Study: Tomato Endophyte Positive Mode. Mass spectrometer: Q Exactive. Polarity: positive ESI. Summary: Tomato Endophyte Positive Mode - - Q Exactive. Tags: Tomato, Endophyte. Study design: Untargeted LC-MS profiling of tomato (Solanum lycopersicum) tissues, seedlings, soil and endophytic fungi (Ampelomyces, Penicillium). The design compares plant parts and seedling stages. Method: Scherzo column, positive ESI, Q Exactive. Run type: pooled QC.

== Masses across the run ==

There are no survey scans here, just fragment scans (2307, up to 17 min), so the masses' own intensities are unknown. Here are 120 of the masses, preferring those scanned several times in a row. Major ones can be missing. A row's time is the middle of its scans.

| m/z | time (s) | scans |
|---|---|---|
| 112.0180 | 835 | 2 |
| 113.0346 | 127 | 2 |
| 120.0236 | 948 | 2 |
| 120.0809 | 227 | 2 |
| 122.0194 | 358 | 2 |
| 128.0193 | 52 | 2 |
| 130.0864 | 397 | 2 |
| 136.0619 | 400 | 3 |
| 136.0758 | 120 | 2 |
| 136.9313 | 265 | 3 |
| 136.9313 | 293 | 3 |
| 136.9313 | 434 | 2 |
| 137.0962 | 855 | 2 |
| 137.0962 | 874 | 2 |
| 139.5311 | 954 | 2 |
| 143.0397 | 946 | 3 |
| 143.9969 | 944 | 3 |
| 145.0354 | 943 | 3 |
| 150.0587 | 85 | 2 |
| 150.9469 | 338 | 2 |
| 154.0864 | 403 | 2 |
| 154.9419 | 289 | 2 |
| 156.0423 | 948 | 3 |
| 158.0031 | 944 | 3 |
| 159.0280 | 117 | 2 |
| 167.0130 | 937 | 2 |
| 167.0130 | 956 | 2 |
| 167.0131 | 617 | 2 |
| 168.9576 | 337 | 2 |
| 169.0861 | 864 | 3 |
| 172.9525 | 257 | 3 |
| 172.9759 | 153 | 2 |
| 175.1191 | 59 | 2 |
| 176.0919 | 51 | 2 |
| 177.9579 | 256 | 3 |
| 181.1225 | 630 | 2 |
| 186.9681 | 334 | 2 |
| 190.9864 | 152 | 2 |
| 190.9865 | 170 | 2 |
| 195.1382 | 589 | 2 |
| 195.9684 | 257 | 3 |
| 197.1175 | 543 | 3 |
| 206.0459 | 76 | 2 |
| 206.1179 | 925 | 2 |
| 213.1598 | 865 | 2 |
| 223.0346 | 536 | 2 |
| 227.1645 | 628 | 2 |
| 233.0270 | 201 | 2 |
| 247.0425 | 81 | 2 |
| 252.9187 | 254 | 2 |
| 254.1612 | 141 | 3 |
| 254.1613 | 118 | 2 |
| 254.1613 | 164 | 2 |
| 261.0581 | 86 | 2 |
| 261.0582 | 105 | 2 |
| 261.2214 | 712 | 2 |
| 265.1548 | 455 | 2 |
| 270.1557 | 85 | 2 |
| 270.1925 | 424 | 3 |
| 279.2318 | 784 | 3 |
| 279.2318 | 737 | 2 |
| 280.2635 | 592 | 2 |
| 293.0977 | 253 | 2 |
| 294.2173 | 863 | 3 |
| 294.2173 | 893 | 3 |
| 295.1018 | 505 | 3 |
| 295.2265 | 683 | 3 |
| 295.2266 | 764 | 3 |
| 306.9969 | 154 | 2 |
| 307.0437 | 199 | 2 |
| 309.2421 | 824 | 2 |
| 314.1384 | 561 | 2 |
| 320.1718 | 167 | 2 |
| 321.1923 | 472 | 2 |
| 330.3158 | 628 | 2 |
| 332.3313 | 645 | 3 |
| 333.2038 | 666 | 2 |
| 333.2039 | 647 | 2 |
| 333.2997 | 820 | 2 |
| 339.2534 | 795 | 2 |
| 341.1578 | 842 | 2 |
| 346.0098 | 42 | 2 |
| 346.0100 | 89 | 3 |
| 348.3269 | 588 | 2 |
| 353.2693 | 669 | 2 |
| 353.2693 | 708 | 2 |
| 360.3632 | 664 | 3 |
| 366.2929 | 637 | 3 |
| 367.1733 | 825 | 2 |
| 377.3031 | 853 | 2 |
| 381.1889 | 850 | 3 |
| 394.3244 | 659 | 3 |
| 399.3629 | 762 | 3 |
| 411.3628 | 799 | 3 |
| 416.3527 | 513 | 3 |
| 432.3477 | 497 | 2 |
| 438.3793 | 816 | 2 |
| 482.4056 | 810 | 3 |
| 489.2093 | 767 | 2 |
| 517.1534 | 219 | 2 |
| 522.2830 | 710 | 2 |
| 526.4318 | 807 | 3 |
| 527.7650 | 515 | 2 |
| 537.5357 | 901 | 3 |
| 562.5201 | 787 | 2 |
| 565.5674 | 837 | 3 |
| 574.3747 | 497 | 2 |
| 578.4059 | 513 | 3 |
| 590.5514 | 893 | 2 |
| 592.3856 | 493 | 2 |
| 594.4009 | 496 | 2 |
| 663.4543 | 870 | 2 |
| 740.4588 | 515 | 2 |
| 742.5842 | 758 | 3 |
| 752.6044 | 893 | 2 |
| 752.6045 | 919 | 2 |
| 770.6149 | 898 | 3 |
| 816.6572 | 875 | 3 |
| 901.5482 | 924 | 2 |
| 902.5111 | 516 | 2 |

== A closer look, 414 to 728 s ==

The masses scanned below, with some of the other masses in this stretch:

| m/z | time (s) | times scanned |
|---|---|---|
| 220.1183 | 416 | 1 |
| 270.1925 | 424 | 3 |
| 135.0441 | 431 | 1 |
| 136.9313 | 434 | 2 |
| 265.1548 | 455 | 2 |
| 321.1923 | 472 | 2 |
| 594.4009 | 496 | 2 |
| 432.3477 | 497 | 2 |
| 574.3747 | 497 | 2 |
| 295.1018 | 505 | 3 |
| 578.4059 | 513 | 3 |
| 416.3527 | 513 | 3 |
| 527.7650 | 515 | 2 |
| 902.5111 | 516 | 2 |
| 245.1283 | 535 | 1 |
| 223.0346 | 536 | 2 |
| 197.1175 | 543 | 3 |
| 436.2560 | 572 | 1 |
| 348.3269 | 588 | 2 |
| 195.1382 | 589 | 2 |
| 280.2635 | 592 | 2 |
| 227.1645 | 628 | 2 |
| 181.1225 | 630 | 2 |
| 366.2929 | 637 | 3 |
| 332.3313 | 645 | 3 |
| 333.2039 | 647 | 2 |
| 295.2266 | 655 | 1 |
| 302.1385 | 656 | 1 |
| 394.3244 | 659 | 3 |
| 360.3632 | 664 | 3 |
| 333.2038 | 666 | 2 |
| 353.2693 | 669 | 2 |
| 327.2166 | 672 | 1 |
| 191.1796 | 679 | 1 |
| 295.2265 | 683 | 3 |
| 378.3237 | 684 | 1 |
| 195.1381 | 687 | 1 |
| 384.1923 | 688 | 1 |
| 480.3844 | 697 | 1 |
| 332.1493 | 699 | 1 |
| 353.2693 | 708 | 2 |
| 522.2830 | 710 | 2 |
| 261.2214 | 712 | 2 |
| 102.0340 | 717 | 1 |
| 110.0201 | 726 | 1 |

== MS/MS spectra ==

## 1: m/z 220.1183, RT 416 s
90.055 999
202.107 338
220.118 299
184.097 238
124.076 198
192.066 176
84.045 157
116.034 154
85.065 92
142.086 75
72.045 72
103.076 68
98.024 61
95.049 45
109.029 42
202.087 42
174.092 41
Putatively pantothenic acid (C9H17NO5, [M+H]+): CC(C)(CO)C(O)C(=O)NCCC(=O)O. Belongs to Organooxygen compounds.
Fragment ions: 220.118: C9H18NO5+ (precursor); 202.107: C9H16NO4+; 184.097: C9H14NO3+; 142.086: C7H12NO2+; 124.076: C7H10NO+; 116.034: C4H6NO3+; 103.076: C5H11O2+; 98.024: C4H4NO2+; 95.049: C6H7O+; 90.055: C3H8NO2+; 85.065: C5H9O+; 72.045: C3H6NO+

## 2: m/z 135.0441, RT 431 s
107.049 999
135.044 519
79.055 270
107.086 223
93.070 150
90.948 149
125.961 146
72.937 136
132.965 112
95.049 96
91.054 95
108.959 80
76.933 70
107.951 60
Ion formula C8H7O2+; adduct and structure open. (p = 1.00).
Fragment ions: 135.044: C8H7O2+ (precursor); 107.049: C7H7O+; 91.054: C7H7+; 79.055: C6H7+
Possible structures (probability): Mandelic acid, O=C(O)C(O)c1ccccc1 as [M+H-H2O]+, p=0.09; Phenoxyacetic acid, O=C(O)COc1ccccc1 as [M+H-H2O]+, p=0.05; 4-hydroxyphenylacetic acid, O=C(O)Cc1ccc(O)cc1 as [M+H-H2O]+, p=0.04; 2-Coumaranone, O=C1Cc2ccccc2O1 as [M+H]+, p=0.04; 3-Hydroxyphenylacetic acid, O=C(O)Cc1cccc(O)c1 as [M+H-H2O]+, p=0.03; something else, p=0.75

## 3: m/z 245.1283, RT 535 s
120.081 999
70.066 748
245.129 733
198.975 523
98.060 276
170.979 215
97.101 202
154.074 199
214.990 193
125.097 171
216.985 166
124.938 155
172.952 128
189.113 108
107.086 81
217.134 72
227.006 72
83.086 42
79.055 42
Likely formula C14H16N2O2 ([M+H]+, ion C14H17N2O2+). (p = 0.91). Class: Carboxylic acids and derivatives.
Fragment ions: 245.129: C14H17N2O2+ (precursor); 217.134: C13H17N2O+; 154.074: C7H10N2O2+•; 125.097: C8H13O+; 120.081: C8H10N+; 107.086: C8H11+; 98.060: C5H8NO+; 97.101: C7H13+; 83.086: C6H11+; 79.055: C6H7+; 70.066: C4H8N+
Possible structures (probability): cyclo(L-Phe-D-Pro), O=C1NC(Cc2ccccc2)C(=O)N2CCCC12 as [M+H]+, p=0.38; Prolylyphenylalanine, O=C(O)C(Cc1ccccc1)NC(=O)C1CCCN1 as [M+H-H2O]+, p=0.06; something else, p=0.56

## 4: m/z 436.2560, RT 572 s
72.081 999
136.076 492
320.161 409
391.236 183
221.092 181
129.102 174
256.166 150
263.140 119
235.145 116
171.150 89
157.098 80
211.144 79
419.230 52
Likely formula C21H30N4O5 ([M+NH4]+, ion C21H34N5O5+). (p = 0.91).
Fragment ions: 419.230: C21H31N4O5+; 391.236: C20H31N4O4+; 320.161: C16H22N3O4+; 263.140: C14H19N2O3+; 256.166: C12H22N3O3+; 235.145: C13H19N2O2+; 221.092: C11H13N2O3+; 211.144: C11H19N2O2+; 171.150: C9H19N2O+; 157.098: C7H13N2O2+; 136.076: C8H10NO+; 129.102: C6H13N2O+; 72.081: C4H10N+
Possible structures for C21H30N4O5 [M+NH4]+ (probability): CC(C)C1NC(=O)CNC(=O)C(Cc2ccc(O)cc2)NC(=O)C(C(C)C)NC1=O (in silico), p=0.17; CC(C)C1NC(=O)C(Cc2ccc(O)cc2)NC(=O)CNC(=O)C(C(C)C)NC1=O (in silico), p=0.04; something else, p=0.79

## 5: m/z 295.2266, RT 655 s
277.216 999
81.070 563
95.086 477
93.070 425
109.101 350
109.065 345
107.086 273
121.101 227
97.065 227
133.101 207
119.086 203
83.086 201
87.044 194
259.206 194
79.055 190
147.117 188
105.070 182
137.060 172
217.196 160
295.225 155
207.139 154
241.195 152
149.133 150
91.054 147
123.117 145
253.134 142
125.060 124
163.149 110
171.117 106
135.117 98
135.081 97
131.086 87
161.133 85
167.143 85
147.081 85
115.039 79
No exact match. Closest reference: FA 18:2 ([M+H-H2O]+ 263.2369), shifted by +31.9898 (+O2). That gives C18H31O3+. The scaffold is a hypothesis.
Fragment ions: 295.225: C18H31O3+ (precursor); 277.216: C18H29O2+; 217.196: C16H25+; 207.139: C13H19O2+; 167.143: C11H19O+; 163.149: C12H19+; 161.133: C12H17+; 149.133: C11H17+; 147.117: C11H15+; 137.060: C8H9O2+; 135.117: C10H15+; 133.101: C10H13+; 125.060: C7H9O2+; 123.117: C9H15+; 121.101: C9H13+; 119.086: C9H11+; 115.039: C5H7O3+; 109.101: C8H13+; 107.086: C8H11+; 105.070: C8H9+; 97.065: C6H9O+; 95.086: C7H11+; 93.070: C7H9+; 91.054: C7H7+; 83.086: C6H11+; 81.070: C6H9+; 79.055: C6H7+

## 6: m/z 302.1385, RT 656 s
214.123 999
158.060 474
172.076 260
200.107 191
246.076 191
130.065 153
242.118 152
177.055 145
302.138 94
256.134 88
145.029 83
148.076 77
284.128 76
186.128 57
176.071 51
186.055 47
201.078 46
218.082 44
Likely formula C17H19NO4 ([M+H]+, ion C17H20NO4+). (p = 0.82).
Fragment ions: 302.138: C17H20NO4+ (precursor); 284.128: C17H18NO3+; 256.134: C16H18NO2+; 246.076: C13H12NO4+; 242.118: C15H16NO2+; 218.082: C12H12NO3+; 214.123: C14H16NO+; 200.107: C13H14NO+; 186.128: C13H16N+; 186.055: C11H8NO2+; 177.055: C10H9O3+; 176.071: C10H10NO2+; 172.076: C11H10NO+; 158.060: C10H8NO+; 148.076: C9H10NO+; 145.029: C9H5O2+; 130.065: C9H8N+

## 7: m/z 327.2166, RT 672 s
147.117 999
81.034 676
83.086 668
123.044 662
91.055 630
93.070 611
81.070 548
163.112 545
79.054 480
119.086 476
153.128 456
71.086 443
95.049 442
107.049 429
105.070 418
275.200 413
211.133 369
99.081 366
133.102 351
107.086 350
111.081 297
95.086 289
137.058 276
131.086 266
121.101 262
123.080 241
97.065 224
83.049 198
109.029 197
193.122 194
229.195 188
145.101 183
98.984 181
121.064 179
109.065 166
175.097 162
Ion formula probably C18H31O5+. (p = 0.81).
Fragment ions: 229.195: C17H25+; 211.133: C12H19O3+; 193.122: C12H17O2+; 175.097: C8H15O4+; 163.112: C11H15O+; 153.128: C10H17O+; 147.117: C11H15+; 145.101: C11H13+; 133.102: C10H13+; 131.086: C10H11+; 123.080: C8H11O+; 123.044: C7H7O2+; 121.101: C9H13+; 121.064: C8H9O+; 119.086: C9H11+; 111.081: C7H11O+; 109.065: C7H9O+; 109.029: C6H5O2+; 107.086: C8H11+; 107.049: C7H7O+; 105.070: C8H9+; 99.081: C6H11O+; 97.065: C6H9O+; 95.086: C7H11+; 95.049: C6H7O+; 93.070: C7H9+; 91.055: C7H7+; 83.086: C6H11+; 83.049: C5H7O+; 81.070: C6H9+; 81.034: C5H5O+; 79.054: C6H7+; 71.086: C5H11+

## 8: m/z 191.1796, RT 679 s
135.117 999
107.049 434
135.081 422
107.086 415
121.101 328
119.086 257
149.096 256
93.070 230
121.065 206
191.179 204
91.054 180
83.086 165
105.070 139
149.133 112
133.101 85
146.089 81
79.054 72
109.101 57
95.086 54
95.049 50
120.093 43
Ion formula C14H23+; adduct and structure open. (p = 0.98).
Fragment ions: 191.179: C14H23+ (precursor); 149.133: C11H17+; 135.117: C10H15+; 133.101: C10H13+; 121.101: C9H13+; 119.086: C9H11+; 109.101: C8H13+; 107.086: C8H11+; 105.070: C8H9+; 95.086: C7H11+; 93.070: C7H9+; 91.054: C7H7+; 83.086: C6H11+; 79.054: C6H7+

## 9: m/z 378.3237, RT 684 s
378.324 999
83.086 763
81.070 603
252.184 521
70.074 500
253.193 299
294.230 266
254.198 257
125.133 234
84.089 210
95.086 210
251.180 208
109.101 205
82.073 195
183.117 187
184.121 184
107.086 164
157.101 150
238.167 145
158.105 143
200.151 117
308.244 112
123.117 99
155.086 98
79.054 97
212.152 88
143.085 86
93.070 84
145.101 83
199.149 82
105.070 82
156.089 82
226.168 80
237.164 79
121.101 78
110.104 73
Ion formula probably C28H41+. What was isolated is the M+1 isotope of that ion. (p = 0.84)

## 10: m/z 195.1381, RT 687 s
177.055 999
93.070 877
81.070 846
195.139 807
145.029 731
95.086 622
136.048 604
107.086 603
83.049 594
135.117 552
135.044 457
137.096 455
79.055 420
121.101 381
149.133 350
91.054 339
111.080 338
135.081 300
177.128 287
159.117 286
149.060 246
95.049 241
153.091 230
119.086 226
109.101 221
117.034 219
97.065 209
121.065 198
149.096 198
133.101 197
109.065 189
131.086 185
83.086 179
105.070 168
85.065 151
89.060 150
Ion formula C12H19O2+; adduct and structure open. (p = 1.00).
Fragment ions: 195.139: C12H19O2+ (precursor); 177.128: C12H17O+; 159.117: C12H15+; 153.091: C9H13O2+; 149.133: C11H17+; 149.096: C10H13O+; 137.096: C9H13O+; 135.117: C10H15+; 135.081: C9H11O+; 133.101: C10H13+; 131.086: C10H11+; 121.101: C9H13+; 121.065: C8H9O+; 119.086: C9H11+; 111.080: C7H11O+; 109.101: C8H13+; 109.065: C7H9O+; 107.086: C8H11+; 105.070: C8H9+; 97.065: C6H9O+; 95.086: C7H11+; 95.049: C6H7O+; 93.070: C7H9+; 91.054: C7H7+; 85.065: C5H9O+; 83.086: C6H11+; 83.049: C5H7O+; 81.070: C6H9+; 79.055: C6H7+

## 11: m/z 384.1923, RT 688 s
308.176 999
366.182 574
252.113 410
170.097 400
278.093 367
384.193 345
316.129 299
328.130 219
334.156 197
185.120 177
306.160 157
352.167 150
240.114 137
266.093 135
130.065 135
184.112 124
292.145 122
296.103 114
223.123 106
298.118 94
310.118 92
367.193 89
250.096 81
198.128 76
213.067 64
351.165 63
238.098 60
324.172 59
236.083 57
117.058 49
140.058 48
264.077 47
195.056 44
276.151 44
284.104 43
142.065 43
Likely formula C21H25N3O4 ([M+H]+, ion C21H26N3O4+). (p = 0.89).
Fragment ions: 384.193: C21H26N3O4+ (precursor); 366.182: C21H24N3O3+; 352.167: C20H22N3O3+; 334.156: C20H20N3O2+; 328.130: C17H18N3O4+; 324.172: C19H22N3O2+; 316.129: C16H18N3O4+; 310.118: C17H16N3O3+; 308.176: C19H22N3O+; 306.160: C19H20N3O+; 296.103: C16H14N3O3+; 292.145: C18H18N3O+; 284.104: C15H14N3O3+; 276.151: C18H18N3+; 266.093: C15H12N3O2+; 252.113: C15H14N3O+; 240.114: C14H14N3O+; 238.098: C14H12N3O+; 236.083: C14H10N3O+; 223.123: C15H15N2+; 213.067: C12H9N2O2+; 198.128: C14H16N+; 195.056: C12H7N2O+; 185.120: C13H15N+•; 184.112: C13H14N+; 170.097: C12H12N+; 142.065: C10H8N+; 130.065: C9H8N+

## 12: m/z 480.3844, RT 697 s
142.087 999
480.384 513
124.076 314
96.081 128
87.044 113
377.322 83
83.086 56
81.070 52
Formula only (level 4): ion C32H50NO2+; adduct uncertain.
Fragment ions: 480.384: C32H50NO2+ (precursor); 377.322: C28H41+; 142.087: C7H12NO2+; 124.076: C7H10NO+; 96.081: C6H10N+; 87.044: C4H7O2+; 83.086: C6H11+; 81.070: C6H9+

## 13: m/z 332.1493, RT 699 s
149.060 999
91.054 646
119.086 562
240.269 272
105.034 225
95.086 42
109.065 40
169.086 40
Likely formula C18H18O5 ([M+NH4]+, ion C18H22NO5+). (p = 0.93).
Fragment ions: 169.086: C9H13O3+; 149.060: C9H9O2+; 119.086: C9H11+; 109.065: C7H9O+; 105.034: C7H5O+; 95.086: C7H11+; 91.054: C7H7+
Possible structures for C18H18O5 [M+NH4]+ (probability): Diethylene glycol dibenzoate, O=C(OCCOCCOC(=O)c1ccccc1)c1ccccc1, p=0.30; 2-phenyl-2-[(2-phenyl-1,3-dioxolan-2-yl)oxy]-1,3-dioxolane, c1ccc(C2(OC3(c4ccccc4)OCCO3)OCCO2)cc1, p=0.04; something else, p=0.66

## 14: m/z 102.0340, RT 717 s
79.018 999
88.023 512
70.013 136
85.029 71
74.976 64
Formula: undetermined. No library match.

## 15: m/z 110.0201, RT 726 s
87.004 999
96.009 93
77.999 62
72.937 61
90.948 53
Reads as inorganic or metal-containing ion. (p = 0.92)

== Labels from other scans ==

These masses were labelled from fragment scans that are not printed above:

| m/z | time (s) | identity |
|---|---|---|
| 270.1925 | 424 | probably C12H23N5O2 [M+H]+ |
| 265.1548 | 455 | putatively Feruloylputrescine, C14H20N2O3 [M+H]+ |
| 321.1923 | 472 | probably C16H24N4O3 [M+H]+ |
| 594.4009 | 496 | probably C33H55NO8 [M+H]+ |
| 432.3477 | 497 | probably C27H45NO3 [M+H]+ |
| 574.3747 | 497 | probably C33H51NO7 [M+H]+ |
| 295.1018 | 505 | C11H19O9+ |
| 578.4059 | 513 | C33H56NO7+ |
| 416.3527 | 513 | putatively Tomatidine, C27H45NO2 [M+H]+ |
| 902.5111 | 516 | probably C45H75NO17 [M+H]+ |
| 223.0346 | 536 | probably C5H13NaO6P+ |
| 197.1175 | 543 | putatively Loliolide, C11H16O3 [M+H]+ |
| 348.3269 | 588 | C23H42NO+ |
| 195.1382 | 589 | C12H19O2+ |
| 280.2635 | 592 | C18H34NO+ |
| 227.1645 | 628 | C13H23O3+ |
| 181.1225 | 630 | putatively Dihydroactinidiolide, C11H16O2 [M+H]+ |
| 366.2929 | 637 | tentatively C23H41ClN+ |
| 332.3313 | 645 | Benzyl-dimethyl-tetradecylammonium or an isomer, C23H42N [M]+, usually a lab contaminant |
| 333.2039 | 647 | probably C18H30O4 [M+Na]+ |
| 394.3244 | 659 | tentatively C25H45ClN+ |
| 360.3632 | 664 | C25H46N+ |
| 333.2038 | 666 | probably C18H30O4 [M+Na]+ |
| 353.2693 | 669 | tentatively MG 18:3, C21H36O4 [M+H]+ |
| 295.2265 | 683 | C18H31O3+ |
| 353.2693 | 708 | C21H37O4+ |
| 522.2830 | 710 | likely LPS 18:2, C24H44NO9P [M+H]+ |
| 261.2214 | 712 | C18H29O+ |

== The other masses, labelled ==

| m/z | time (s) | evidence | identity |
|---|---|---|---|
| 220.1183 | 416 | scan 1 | putatively pantothenic acid, C9H17NO5 [M+H]+ |
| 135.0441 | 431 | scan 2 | C8H7O2+ |
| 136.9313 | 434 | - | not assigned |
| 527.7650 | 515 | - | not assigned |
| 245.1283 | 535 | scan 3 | probably C14H16N2O2 [M+H]+ |
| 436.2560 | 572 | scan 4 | probably C21H30N4O5 [M+NH4]+ |
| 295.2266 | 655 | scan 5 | C18H31O3+ |
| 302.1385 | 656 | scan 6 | probably C17H19NO4 [M+H]+ |
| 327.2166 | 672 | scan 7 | tentatively C18H31O5+ |
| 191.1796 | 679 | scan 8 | C14H23+ |
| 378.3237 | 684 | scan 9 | perhaps an isotope peak of C28H41+ |
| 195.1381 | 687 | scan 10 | C12H19O2+ |
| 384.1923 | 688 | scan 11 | probably C21H25N3O4 [M+H]+ |
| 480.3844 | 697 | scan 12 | C32H50NO2+ |
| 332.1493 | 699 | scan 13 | probably C18H18O5 [M+NH4]+ |
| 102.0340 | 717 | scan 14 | not assigned |
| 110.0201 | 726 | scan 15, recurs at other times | probably an inorganic or metal-containing ion (perhaps background, or a peak's tail) |